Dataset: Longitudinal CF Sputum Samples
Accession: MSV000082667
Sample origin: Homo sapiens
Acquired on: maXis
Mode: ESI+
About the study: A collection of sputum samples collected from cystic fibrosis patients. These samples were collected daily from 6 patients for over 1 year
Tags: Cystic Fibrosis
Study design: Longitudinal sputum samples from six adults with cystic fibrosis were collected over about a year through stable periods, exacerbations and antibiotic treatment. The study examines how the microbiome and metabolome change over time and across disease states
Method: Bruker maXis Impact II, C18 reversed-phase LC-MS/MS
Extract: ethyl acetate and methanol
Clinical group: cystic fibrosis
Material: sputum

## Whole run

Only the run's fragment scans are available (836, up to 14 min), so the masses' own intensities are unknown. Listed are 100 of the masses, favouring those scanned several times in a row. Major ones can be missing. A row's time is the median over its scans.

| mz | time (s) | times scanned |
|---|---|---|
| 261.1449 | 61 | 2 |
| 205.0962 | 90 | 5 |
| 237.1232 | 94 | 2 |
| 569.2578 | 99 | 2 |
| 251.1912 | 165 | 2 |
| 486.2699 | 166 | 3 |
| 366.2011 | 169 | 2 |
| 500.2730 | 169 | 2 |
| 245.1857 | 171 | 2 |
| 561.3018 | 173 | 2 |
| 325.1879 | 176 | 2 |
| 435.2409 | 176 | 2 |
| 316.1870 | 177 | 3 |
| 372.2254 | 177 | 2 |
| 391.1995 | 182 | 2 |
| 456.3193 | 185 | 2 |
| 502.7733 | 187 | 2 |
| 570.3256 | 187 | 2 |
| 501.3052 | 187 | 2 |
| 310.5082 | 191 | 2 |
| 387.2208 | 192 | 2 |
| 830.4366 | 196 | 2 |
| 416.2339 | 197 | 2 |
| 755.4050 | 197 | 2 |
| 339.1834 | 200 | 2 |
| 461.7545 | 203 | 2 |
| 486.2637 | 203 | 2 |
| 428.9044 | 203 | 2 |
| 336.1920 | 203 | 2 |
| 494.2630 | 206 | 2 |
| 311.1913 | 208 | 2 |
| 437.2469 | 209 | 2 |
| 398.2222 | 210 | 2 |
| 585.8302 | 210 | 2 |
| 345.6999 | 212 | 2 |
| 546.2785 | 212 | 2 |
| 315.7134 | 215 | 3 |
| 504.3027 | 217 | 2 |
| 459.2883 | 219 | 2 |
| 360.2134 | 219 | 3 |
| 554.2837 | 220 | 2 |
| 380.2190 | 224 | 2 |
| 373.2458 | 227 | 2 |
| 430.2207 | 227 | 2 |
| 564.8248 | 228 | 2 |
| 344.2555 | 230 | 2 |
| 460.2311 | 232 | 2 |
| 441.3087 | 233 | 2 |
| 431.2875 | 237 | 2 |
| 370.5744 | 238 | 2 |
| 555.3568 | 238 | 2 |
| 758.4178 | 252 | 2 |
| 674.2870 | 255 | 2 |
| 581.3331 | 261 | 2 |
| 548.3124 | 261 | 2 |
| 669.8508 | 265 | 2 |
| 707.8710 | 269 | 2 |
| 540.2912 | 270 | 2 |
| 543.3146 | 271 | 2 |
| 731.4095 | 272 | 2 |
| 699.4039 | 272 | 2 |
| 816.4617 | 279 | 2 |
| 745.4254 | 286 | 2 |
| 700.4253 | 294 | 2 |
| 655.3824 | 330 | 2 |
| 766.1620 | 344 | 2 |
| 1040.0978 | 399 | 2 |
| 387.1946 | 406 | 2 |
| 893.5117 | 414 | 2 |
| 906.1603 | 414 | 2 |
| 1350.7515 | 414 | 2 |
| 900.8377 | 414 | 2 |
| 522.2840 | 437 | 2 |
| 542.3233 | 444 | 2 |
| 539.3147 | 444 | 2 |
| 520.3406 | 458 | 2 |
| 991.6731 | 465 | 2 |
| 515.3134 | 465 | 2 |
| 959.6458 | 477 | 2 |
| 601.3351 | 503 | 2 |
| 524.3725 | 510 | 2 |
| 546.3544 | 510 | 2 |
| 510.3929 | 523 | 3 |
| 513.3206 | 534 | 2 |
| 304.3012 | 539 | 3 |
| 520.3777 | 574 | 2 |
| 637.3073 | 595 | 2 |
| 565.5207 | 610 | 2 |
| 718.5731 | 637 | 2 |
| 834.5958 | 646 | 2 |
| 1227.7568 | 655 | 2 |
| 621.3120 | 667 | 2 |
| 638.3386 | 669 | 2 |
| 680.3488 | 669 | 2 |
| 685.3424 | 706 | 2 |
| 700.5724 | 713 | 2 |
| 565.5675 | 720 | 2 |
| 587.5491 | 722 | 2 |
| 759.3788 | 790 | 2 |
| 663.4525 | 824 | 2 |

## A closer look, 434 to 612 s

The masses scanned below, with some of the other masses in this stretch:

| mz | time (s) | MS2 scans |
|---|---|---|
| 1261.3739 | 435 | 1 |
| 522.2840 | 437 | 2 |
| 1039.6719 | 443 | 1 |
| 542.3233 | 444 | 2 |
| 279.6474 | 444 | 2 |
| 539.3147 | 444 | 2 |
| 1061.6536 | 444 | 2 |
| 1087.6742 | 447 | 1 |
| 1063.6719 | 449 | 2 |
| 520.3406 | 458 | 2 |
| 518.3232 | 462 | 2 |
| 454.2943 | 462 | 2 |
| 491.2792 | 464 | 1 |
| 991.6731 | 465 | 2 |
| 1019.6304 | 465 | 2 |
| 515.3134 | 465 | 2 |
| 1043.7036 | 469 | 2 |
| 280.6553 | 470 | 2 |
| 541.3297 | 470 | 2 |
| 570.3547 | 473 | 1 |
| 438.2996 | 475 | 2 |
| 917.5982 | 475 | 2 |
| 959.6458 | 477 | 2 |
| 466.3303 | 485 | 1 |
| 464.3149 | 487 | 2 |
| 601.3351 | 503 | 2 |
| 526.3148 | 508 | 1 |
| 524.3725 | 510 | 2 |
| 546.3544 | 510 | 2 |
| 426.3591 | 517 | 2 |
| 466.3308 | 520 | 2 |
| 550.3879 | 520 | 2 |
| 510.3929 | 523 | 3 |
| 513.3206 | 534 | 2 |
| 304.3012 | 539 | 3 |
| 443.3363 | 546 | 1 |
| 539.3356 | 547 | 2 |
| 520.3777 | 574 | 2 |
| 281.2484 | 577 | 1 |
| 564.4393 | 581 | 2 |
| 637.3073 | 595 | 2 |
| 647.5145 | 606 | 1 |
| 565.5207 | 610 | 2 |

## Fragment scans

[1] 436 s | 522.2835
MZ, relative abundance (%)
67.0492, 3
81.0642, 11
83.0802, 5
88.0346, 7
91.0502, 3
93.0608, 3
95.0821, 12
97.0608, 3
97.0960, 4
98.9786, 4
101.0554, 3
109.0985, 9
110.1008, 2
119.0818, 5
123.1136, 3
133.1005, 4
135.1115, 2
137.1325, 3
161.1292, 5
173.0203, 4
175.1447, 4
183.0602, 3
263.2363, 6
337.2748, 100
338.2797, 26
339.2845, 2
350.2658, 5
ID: Tentative composition C24H45NO9P+. This scan alone may not settle the call. Confidence 0.75.
Peaks:
- 263.2363 C18H31O+
- 337.2748 C21H37O3+

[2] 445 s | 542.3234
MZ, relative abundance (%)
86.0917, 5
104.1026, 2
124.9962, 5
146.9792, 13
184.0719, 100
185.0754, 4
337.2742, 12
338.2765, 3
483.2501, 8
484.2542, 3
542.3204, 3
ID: Tentative composition C26H50NNaO7P+. Confidence 0.87.
Peaks:
- 337.2742 C21H37O3+
- 483.2501 C23H41NaO7P+ loss of C3H9N
- 542.3204 C26H50NNaO7P+ (precursor)

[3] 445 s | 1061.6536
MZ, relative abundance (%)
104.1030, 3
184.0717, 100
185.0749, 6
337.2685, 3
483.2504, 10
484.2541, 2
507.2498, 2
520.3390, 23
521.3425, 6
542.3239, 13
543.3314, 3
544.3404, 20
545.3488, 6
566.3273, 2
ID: Tentative composition C52H100N2NaO14P2+. Confidence 0.75.

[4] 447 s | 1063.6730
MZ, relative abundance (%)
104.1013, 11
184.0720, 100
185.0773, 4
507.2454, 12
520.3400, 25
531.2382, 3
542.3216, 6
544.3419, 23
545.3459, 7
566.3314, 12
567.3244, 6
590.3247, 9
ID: Tentative composition C52H100N2NaO14P2+. The selected precursor is its M+2 isotope peak. Confidence 0.61.

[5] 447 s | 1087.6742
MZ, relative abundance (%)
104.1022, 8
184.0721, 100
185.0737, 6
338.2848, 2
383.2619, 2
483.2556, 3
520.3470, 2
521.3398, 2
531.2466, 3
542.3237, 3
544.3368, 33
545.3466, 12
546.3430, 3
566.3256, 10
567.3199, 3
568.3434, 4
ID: Tentative composition C56H101N2O14P2+. This ion alone may not settle the call. Confidence 0.66.
Peaks:
- 184.0721 C5H15NO4P+

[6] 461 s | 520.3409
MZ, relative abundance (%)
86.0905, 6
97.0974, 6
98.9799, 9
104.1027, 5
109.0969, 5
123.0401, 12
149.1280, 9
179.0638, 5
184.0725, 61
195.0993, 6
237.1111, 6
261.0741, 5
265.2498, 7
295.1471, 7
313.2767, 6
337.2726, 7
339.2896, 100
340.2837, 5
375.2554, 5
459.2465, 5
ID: C26H51NO7P+; most likely C26H50NO7P as [M+H]+. No structure assigned. Confidence 0.81. Class: Glycerophospholipids.
Peaks:
- 184.0725 C5H15NO4P+
- 237.1111 C13H17O4+
- 265.2498 C18H33O+
- 337.2726 C21H37O3+
- 339.2896 C21H39O3+
- 340.2837 C20H38NO3+

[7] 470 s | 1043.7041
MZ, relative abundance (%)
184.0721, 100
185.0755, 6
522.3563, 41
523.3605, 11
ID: Composition C52H105N2O14P2+; not identified further. Confidence 0.90.
Peaks:
- 184.0721 C5H15NO4P+

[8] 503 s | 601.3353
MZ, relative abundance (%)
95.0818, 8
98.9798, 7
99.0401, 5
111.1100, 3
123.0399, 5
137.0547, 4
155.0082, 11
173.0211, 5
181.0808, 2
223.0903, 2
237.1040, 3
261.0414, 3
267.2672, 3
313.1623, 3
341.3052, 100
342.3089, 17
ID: Likely the lipid PI O-18:0 (C27H53O12P, [M+H]+). This ion alone may not settle the call. Confidence 0.71.
Peaks:
- 173.0211 C3H10O6P+
- 341.3052 C21H41O3+

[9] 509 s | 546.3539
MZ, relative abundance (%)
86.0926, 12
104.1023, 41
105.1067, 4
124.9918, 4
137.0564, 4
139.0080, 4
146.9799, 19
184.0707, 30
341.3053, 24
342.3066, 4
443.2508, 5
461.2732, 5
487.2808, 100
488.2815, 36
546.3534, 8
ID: Likely the lipid LPC 18:0 (C26H54NO7P, [M+Na]+). Confidence 0.87.
Peaks:
- 341.3053 C21H41O3+
- 443.2508 C21H41NaO6P+
- 487.2808 C23H45NaO7P+ loss of C3H9N
- 546.3534 C26H54NNaO7P+ (precursor)

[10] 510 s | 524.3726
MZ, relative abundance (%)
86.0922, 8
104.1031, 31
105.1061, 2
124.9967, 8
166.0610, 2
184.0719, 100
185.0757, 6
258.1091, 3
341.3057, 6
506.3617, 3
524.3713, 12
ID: Appears at about the same time as scan 9, and the two masses fit one molecule, C26H54NO7P, as [M+Na]+ there and [M+H]+ here. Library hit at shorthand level: LPC 18:0 | C26H54NO7P | [M+H]+. The spectrum gives chain length, not branching or attachment site.
Peaks:
- 166.0610 C5H13NO3P+
- 184.0719 C5H15NO4P+
- 258.1091 C8H21NO6P+
- 341.3057 C21H41O3+
- 506.3617 C26H53NO6P+ loss of H2O
- 524.3713 C26H55NO7P+ (precursor)

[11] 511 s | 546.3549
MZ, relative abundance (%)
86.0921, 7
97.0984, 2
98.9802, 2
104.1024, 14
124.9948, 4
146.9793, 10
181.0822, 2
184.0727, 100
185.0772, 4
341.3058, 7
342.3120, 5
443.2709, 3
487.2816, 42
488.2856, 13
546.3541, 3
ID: Composition C26H54NNaO7P+; not identified further. Confidence 1.00.
Peaks:
- 341.3058 C21H41O3+
- 487.2816 C23H45NaO7P+ loss of C3H9N
- 546.3541 C26H54NNaO7P+ (precursor)

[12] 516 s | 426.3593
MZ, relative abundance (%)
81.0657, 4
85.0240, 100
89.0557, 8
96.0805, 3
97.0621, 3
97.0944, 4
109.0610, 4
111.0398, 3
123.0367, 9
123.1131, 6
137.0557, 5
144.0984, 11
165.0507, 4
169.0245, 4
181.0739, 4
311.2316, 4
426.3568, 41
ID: Composition C25H48NO4+; not identified further. Much of the strong signal is not assigned to this ion.

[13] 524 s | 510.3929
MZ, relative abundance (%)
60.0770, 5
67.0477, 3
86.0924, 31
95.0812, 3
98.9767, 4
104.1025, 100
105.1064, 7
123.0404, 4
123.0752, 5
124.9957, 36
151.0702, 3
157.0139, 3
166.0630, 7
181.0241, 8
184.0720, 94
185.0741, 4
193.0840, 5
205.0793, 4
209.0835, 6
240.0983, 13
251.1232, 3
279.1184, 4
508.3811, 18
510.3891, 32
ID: Composition C26H57NO6P+; not identified further. This scan alone may not settle the call.

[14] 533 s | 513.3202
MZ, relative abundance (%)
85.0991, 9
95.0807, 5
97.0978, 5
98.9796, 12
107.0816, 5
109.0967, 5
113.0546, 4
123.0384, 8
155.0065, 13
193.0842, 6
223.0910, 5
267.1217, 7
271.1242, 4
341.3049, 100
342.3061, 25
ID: Likely the lipid LPG 18:0 (C24H49O9P, [M+H]+). This scan alone may not settle the call. Confidence 0.70.
Peaks:
- 193.0842 C11H13O3+
- 267.1217 C14H19O5+
- 341.3049 C21H41O3+

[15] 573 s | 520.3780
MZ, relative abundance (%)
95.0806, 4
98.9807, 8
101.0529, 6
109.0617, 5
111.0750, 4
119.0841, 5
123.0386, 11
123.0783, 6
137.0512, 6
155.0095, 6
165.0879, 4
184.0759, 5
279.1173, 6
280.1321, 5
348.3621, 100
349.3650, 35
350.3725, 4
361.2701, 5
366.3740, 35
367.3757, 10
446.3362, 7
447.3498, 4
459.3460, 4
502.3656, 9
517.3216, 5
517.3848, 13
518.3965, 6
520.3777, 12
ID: Likely the lipid LPE O-22:2 (C27H54NO6P, [M+H]+). Confidence 0.85.
Peaks:
- 119.0841 C9H11+
- 155.0095 C3H8O5P+
- 184.0759 C12H10NO+
- 348.3621 C24H46N+
- 366.3740 C24H48NO+
- 446.3362 C24H49NO4P+ loss of C3H6O2
- 502.3656 C27H53NO5P+ loss of H2O
- 520.3777 C27H55NO6P+ (precursor)

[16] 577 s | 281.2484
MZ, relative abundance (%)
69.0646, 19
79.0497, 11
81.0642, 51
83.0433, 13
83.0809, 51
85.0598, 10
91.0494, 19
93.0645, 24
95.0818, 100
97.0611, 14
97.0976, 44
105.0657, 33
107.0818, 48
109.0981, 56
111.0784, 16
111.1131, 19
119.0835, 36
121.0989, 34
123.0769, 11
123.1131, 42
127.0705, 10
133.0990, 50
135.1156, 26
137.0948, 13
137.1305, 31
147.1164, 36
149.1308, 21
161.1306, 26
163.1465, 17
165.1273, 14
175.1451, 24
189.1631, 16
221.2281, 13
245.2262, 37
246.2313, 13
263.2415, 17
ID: Composition C18H33O2+; not identified further. This scan alone may not settle the call. Much of the strong signal is not assigned to this ion.

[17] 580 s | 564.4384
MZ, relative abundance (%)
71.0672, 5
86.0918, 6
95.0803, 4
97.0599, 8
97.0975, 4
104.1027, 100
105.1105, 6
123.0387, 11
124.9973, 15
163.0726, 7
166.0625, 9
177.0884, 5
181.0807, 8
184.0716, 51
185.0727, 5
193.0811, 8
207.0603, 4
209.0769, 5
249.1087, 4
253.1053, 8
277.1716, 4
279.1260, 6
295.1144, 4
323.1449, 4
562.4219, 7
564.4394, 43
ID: Composition C30H63NO6P+; not identified further. This scan alone may not settle the call. Much of the strong signal is not assigned to this ion.

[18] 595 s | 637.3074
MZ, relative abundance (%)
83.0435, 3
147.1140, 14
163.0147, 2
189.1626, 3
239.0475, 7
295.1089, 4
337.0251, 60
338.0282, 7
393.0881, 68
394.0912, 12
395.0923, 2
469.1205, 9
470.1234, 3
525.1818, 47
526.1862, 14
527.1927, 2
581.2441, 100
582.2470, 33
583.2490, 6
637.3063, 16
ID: Tentative composition C33H51O8P2+. Confidence 0.58.
Ranked candidates for C33H50O8P2 [M+H]+:
- CC(C)(C)c1ccc(OP2(=O)OCC3(CO2)COP(=O)(Oc2ccc(C(C)(C)C)cc2C(C)(C)C)OC3)c(C(C)(C)C)c1: 44%
- something else: 56%
Peaks:
- 393.0881 C15H23O8P2+
- 525.1818 C25H35O8P2+
- 581.2441 C29H43O8P2+ loss of C4H8
- 637.3063 C33H51O8P2+ (precursor)

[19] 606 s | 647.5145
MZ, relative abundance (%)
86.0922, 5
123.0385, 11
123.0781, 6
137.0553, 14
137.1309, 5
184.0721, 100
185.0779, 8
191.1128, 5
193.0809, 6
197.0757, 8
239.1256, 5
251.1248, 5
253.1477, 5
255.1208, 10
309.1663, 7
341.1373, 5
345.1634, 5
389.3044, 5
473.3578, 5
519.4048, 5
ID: sphingomyelin; SM 30:1;O2; C35H71N2O6P; [M+H]+.
Peaks:
- 137.1309 C10H17+
- 184.0721 C5H15NO4P+

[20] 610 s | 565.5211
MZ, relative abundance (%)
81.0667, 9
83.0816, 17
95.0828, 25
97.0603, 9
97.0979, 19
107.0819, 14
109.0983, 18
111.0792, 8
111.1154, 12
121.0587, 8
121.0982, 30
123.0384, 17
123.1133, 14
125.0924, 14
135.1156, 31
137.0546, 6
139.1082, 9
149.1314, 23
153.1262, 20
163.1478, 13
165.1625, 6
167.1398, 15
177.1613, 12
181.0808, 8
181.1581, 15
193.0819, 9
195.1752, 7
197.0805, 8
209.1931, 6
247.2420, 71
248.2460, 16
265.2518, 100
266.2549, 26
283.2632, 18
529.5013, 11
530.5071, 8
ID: Tentative composition C36H69O4+. This spectrum alone may not be enough to confirm it. Confidence 0.56.
Peaks:
- 111.0792 C7H11O+
- 111.1154 C8H15+
- 135.1156 C10H15+
- 149.1314 C11H17+
- 153.1262 C10H17O+
- 163.1478 C12H19+
- 165.1625 C12H21+
- 181.1581 C12H21O+
- 195.1752 C13H23O+
- 247.2420 C18H31+
- 265.2518 C18H33O+
- 283.2632 C18H35O2+

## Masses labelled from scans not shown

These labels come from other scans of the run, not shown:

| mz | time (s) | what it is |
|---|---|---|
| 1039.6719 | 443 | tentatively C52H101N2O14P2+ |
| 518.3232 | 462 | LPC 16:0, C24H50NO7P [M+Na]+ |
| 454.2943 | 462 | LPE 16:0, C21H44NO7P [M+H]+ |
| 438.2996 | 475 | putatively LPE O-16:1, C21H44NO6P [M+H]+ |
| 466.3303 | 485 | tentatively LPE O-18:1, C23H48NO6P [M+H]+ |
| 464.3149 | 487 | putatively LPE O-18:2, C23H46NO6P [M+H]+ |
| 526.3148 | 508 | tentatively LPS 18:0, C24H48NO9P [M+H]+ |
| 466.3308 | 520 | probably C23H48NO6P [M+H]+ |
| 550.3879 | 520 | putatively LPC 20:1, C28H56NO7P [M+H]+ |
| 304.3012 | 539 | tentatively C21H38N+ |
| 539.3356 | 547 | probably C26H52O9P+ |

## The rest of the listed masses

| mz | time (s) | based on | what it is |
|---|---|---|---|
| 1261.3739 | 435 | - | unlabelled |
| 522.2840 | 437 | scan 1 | tentatively C24H45NO9P+ |
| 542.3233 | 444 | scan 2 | tentatively C26H50NNaO7P+ |
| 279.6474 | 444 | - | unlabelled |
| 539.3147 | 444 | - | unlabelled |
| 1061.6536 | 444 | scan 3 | tentatively C52H100N2NaO14P2+ |
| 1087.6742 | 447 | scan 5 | tentatively C56H101N2O14P2+ |
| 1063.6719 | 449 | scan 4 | perhaps an isotope peak of C52H100N2NaO14P2+ |
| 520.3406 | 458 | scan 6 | probably C26H50NO7P [M+H]+ |
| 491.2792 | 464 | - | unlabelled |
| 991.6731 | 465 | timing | probably [2M+H]+ of the molecule that gives 518.3232 (LPC 16:0) |
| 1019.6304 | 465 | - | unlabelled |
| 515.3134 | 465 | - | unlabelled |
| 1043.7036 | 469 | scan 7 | C52H105N2O14P2+ |
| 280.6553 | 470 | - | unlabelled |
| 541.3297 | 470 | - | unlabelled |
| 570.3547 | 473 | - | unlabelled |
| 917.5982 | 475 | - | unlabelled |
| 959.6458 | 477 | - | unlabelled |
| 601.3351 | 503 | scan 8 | likely PI O-18:0, C27H53O12P [M+H]+ |
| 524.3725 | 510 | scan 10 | putatively LPC 18:0, C26H54NO7P [M+H]+ |
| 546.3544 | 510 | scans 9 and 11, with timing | probably [M+Na]+ of the molecule that gives 524.3725 (putatively LPC 18:0) |
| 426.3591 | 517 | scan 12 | probably C25H48NO4+ (the spectrum may be mixed) |
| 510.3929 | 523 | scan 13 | probably C26H57NO6P+ |
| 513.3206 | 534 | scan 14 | likely LPG 18:0, C24H49O9P [M+H]+ |
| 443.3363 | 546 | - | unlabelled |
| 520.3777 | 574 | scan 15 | likely LPE O-22:2, C27H54NO6P [M+H]+ |
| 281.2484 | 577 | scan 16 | probably C18H33O2+ (the spectrum may be mixed) |
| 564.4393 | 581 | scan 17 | probably C30H63NO6P+ (the spectrum may be mixed) |
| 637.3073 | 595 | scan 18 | tentatively C33H51O8P2+ |
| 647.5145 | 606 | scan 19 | SM 30:1;O2, C35H71N2O6P [M+H]+ |
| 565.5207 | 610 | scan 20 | tentatively C36H69O4+ |

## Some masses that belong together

- At 462 s, 2 masses probably come from one molecule, LPC 16:0 (C24H50NO7P): 518.3232 [M+Na]+ and 991.6731 [2M+H]+.
- At 510 s, 2 masses probably come from one molecule, putatively LPC 18:0 (C26H54NO7P): 524.3725 [M+H]+ and 546.3544 [M+Na]+.